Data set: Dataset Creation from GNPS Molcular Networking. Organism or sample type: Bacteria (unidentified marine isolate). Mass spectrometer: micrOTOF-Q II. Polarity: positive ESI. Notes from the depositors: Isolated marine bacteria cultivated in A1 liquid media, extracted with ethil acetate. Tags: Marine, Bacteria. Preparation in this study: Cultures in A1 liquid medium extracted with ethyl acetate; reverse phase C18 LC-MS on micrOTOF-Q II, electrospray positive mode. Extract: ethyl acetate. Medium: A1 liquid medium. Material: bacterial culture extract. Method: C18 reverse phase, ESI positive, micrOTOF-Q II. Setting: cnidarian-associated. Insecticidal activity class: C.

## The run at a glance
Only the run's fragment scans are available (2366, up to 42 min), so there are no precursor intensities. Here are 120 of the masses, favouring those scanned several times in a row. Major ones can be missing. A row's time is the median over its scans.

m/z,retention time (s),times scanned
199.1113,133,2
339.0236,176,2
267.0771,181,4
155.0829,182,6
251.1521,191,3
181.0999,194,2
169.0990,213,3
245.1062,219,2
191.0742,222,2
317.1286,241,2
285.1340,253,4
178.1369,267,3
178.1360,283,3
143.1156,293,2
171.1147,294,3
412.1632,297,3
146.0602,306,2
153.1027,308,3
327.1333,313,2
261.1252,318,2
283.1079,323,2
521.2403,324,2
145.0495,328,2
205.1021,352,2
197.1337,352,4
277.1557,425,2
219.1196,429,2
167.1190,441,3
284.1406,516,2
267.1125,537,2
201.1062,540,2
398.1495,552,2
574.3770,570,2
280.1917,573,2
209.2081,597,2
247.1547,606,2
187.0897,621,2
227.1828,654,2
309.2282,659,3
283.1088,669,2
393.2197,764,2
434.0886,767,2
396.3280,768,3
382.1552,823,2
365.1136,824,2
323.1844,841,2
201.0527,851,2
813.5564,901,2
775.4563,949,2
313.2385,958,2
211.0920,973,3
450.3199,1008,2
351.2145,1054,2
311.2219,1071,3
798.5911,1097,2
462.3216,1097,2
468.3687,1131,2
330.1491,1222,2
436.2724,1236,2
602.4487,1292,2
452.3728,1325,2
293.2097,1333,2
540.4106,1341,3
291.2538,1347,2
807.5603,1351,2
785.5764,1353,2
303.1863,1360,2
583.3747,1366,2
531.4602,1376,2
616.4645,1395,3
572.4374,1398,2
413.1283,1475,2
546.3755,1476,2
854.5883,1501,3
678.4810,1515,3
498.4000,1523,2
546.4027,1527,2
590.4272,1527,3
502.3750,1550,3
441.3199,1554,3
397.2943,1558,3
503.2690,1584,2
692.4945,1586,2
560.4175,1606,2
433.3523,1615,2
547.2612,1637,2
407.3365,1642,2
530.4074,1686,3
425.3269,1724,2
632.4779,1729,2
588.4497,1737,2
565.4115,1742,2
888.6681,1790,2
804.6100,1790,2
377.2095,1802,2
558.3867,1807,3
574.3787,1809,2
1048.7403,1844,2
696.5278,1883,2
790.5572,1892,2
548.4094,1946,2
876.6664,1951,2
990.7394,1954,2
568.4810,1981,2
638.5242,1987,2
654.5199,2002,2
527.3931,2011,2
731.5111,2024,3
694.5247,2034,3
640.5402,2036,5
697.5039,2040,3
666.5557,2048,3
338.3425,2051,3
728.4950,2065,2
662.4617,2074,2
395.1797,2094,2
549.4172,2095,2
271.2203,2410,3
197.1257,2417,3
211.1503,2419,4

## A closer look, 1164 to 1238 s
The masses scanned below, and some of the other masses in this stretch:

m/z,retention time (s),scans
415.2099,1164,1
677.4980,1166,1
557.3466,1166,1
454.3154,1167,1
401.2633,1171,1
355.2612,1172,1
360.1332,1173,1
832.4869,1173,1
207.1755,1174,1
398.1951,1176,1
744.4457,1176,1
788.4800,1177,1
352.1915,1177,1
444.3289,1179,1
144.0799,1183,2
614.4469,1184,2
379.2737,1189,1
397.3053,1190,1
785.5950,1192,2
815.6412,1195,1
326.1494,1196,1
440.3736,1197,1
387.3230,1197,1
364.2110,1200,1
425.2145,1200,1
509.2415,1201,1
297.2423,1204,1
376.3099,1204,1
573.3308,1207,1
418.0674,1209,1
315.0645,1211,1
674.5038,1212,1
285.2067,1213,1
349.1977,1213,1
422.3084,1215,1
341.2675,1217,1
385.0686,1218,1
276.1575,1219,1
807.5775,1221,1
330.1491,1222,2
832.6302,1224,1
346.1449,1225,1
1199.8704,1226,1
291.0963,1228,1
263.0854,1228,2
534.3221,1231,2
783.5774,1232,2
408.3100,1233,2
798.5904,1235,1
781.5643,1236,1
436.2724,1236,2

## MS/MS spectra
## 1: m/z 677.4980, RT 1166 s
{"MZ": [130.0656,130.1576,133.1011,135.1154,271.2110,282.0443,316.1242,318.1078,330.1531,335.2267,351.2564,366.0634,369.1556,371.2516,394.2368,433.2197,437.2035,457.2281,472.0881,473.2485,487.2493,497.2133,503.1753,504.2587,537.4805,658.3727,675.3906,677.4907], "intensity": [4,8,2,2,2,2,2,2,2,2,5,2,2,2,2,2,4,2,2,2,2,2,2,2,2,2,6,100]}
By mass alone: 133.1011 C10H13+, 130.1576 C8H20N+. Formula: undetermined. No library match.

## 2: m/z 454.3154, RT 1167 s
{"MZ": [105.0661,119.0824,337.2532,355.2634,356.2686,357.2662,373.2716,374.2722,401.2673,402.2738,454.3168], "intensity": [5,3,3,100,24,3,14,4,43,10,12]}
Ion C25H44NO6+, likely [M+NH4]+ of C25H40O6; structure open. (p = 0.98). Class: Steroids and steroid derivatives.
Chance of each structure for C25H40O6 [M+NH4]+: CC(CCC(=O)O)C1CCC2C3C(O)CC4CC(OC=O)CCC4(C)C3CC(O)C12C (in silico) (8%); CC(CC(C(=O)O)C(=O)O)C1CCC2C3CCC4CC(O)CCC4(C)C3CC(O)C12C (6%); not listed (86%)
Annotated peaks: 355.2634 C24H35O2+; 373.2716 C24H37O3+; 401.2673 C25H37O4+; 402.2738 C25H38O4+•; 454.3168 C25H44NO6+ precursor

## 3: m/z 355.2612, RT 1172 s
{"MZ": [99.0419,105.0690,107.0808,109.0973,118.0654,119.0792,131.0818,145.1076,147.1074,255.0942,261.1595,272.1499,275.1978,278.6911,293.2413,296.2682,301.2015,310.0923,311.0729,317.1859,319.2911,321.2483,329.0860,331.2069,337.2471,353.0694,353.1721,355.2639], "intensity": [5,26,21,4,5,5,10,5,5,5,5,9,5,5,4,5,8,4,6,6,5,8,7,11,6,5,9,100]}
Mass differences fit H2O to 337.2471. By mass alone: 118.0654 C8H8N+, 107.0808 C3H11N2O2+, 105.0690 C8H9+. Formula: undetermined. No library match.

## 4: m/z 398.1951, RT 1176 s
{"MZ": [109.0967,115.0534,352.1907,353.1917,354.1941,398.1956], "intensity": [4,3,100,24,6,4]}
Tentative formulas, best first: C23H28NO5+ 0.25. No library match.

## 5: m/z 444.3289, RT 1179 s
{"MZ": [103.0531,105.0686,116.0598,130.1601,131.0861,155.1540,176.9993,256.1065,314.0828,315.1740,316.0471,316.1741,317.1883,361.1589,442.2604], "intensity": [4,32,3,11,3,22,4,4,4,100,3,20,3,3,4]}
By mass alone: 155.1540 C9H19N2+, 105.0686 C8H9+. Formula: undetermined. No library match.

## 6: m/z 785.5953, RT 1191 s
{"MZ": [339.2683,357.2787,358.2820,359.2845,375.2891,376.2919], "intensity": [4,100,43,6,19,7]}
Ion formula C48H81O8+; adduct and structure open. (p = 1.00). Class: Steroids and steroid derivatives.
Annotated peaks: 339.2683 C24H35O+; 357.2787 C24H37O2+; 375.2891 C24H39O3+

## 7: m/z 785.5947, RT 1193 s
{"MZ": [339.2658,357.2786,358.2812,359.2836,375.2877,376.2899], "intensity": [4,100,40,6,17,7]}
[2M+H]+, C24H40O4, C1(C(C)CCC(=O)O)CCC2C3CCC4CC(O)CCC4(C)C3CC(O)C12C, Deoxycholic acid [level 2] Ambiguous: ChenoDeoxyCholic acid (CC(CCC(=O)O)C1CCC2C3C(O)CC4CC(O)CCC4(C)C3CCC12C) fits too. Compound class: Steroids and steroid derivatives.
Annotated peaks: 339.2658 C24H35O+; 357.2786 C24H37O2+; 375.2877 C24H39O3+

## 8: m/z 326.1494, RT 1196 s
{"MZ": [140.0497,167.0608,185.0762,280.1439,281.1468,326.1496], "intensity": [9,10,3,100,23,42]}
Ion C18H20N3O3+, likely [M+H]+ of C18H19N3O3; structure open. A better scan would help confirm this. (p = 0.73).
Chance of each structure for C18H19N3O3 [M+H]+: CCC(C)C(NC(=O)c1cc2c(cn1)[nH]c1ccccc12)C(=O)O (8%); CCC(C)C(NC(=O)c1nccc2c1[nH]c1ccccc12)C(=O)O (in silico) (7%); CC(C)CC(NC(=O)c1cc2c(cn1)[nH]c1ccccc12)C(=O)O (3%); not listed (82%)
Annotated peaks: 140.0497 C10H6N+; 280.1439 C17H18N3O+; 326.1496 C18H20N3O3+ precursor

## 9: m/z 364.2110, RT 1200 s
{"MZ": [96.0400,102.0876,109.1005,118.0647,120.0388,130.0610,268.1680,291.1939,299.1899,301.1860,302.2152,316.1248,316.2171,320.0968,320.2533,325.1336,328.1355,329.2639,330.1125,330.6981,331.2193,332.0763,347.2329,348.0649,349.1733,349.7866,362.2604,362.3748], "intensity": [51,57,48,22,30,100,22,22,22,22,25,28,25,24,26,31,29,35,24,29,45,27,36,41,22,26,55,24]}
By mass alone: 118.0647 C8H8N+, 109.1005 C8H13+. Formula: undetermined. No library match.

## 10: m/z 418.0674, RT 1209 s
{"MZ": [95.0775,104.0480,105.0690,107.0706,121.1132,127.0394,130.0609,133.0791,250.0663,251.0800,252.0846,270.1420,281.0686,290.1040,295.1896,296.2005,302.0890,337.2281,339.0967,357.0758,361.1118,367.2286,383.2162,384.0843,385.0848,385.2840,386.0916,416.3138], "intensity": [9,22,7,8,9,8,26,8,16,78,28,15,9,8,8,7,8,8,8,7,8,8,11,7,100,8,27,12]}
By mass alone: 127.0394 C6H7O3+, 107.0706 C4H11O3+, 105.0690 C8H9+. Formula: undetermined. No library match.

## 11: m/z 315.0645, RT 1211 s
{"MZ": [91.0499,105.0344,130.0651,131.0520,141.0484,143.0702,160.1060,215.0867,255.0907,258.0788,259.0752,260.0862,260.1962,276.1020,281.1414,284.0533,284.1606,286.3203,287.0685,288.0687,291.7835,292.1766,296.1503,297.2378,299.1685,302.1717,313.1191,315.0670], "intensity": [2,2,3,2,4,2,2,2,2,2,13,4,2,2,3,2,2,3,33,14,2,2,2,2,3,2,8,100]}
By mass alone: 143.0702 C7H11O3+, 130.0651 C9H8N+. Formula: undetermined. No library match.

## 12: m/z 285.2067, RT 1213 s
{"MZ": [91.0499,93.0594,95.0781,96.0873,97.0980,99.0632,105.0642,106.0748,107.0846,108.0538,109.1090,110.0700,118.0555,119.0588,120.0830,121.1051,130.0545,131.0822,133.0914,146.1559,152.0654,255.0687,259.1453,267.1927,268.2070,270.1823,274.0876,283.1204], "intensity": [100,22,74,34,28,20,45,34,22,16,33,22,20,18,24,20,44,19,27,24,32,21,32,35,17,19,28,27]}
Mass differences fit H2O to 267.1927. By mass alone: 110.0700 C5H8N3+, 107.0846 C8H11+. Possible markers: 110.0700 (histidine immonium). Formula: undetermined. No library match.

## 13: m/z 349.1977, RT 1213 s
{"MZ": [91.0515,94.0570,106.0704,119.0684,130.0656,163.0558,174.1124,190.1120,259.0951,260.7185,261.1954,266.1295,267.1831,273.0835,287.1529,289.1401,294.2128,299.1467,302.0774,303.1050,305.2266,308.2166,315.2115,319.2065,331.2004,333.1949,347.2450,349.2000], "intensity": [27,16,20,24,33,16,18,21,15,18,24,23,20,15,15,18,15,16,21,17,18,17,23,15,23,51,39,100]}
By mass alone: 174.1124 C8H16NO3+. Formula: undetermined. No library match.

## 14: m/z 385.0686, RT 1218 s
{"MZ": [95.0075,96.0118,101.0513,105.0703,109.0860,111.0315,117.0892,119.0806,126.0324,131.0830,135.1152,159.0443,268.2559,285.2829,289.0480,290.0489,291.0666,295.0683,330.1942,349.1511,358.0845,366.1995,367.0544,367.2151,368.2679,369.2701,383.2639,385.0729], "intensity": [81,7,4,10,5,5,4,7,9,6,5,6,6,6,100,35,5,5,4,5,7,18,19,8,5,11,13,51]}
Mass differences fit H2O to 367.0544. By mass alone: 119.0806 C4H11N2O2+, 105.0703 C8H9+. Formula: undetermined. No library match.

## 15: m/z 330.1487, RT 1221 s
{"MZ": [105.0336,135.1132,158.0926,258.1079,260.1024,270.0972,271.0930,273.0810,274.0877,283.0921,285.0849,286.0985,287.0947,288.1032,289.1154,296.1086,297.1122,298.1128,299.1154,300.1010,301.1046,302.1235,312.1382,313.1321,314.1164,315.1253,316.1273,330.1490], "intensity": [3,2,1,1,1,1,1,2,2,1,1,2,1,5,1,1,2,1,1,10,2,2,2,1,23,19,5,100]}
Ion C22H20NO2+, likely [M+H]+ of C22H19NO2; structure open. (p = 0.81).
Annotated peaks: 105.0336 C7H5O+; 300.1010 C20H14NO2+; 312.1382 C22H18NO+; 314.1164 C21H16NO2+; 315.1253 C21H17NO2+•; 330.1490 C22H20NO2+ precursor

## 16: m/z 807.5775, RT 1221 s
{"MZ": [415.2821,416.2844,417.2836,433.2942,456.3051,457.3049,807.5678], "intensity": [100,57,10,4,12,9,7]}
Ion formula C48H80NaO8+; adduct and structure open. (p = 0.97). Class: Steroids and steroid derivatives.
Annotated peaks: 417.2836 C22H41O7+; 433.2942 C26H41O5+; 457.3049 C30H42NaO2+; 807.5678 C48H80NaO8+ precursor

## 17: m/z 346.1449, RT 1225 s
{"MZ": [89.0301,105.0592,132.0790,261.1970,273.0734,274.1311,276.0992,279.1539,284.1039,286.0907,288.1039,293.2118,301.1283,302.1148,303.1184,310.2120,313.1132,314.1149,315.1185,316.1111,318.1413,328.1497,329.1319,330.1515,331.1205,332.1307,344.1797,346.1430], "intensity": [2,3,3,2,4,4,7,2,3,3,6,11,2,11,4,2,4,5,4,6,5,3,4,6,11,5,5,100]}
Ion C22H20NO3+, likely [M+H]+ of C22H19NO3; structure open.

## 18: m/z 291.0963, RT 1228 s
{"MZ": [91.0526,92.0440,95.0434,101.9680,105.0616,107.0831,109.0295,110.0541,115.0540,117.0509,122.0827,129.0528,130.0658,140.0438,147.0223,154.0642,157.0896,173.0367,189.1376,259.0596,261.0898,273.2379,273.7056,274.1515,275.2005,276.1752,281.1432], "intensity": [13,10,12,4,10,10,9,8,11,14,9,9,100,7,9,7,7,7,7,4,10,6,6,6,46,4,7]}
By mass alone: 140.0438 C5H6N3O2+, 115.0540 C9H7+. Formula: undetermined. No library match.

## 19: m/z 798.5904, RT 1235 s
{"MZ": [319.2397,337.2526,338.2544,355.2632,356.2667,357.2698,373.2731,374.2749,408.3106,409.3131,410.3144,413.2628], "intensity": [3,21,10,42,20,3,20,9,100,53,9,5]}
Ion formula probably C48H80NO8+. This ion alone may not settle the call. (p = 0.88).
Annotated peaks: 337.2526 C24H33O+; 355.2632 C24H35O2+; 373.2731 C24H37O3+; 408.3106 C24H42NO4+; 409.3131 C21H45O7+

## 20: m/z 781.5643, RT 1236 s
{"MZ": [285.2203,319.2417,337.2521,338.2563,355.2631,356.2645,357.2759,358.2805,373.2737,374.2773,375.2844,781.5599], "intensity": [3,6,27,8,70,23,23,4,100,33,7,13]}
Ion formula C48H77O8+; adduct and structure open. (p = 0.98). Class: Steroids and steroid derivatives.
Annotated peaks: 319.2417 C24H31+; 337.2521 C24H33O+; 355.2631 C24H35O2+; 357.2759 C24H37O2+; 373.2737 C24H37O3+; 781.5599 C48H77O8+ precursor

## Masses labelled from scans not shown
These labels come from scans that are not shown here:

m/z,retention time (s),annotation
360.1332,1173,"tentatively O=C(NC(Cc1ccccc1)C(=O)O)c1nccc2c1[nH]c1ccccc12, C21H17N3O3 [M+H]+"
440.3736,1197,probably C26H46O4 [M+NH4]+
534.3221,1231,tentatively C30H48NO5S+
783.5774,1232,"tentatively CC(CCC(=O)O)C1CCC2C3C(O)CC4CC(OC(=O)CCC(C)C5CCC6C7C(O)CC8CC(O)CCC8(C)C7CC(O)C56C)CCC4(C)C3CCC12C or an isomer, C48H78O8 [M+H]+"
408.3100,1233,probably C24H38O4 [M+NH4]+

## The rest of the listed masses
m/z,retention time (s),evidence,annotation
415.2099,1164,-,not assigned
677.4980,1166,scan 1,not assigned
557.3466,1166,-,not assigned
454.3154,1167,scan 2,probably C25H40O6 [M+NH4]+
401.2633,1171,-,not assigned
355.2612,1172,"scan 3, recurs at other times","not assigned (perhaps background, or a peak's tail)"
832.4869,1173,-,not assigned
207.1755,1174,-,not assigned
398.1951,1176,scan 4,not assigned
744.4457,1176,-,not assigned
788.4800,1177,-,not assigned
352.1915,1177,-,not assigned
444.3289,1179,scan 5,not assigned
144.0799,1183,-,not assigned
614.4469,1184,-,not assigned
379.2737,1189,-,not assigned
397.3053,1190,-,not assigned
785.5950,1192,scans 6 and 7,"putatively Deoxycholic acid or an isomer, C24H40O4 [2M+H]+"
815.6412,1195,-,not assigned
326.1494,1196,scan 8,probably C18H19N3O3 [M+H]+
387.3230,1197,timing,probably [M+H-2H2O]+ of the molecule that gives 440.3736 (C26H46O4)
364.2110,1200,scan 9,not assigned
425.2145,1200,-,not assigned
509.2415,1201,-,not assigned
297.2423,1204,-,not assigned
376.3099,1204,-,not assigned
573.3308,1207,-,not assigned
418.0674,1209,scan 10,not assigned
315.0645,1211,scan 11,not assigned
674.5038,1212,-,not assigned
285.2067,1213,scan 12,not assigned
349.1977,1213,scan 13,not assigned
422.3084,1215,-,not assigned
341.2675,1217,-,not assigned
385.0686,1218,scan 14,not assigned
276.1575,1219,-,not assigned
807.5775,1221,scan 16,C48H80NaO8+
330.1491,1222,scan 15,probably C22H19NO2 [M+H]+
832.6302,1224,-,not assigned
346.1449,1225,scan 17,probably C22H19NO3 [M+H]+
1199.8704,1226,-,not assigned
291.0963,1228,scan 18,not assigned
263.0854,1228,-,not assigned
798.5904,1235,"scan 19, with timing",probably [2M+NH4]+ of the molecule that gives 408.3100 (C24H38O4)
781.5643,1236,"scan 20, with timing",probably [2M+H]+ of the molecule that gives 408.3100 (C24H38O4)
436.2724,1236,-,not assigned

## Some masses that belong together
- At 1197 s, 2 masses probably come from one molecule, C26H46O4: 440.3736 [M+NH4]+ and 387.3230 [M+H-2H2O]+.
- At 1233 s, 3 masses probably come from one molecule, C24H38O4: 408.3100 [M+NH4]+, 781.5643 [2M+H]+ and 798.5904 [2M+NH4]+.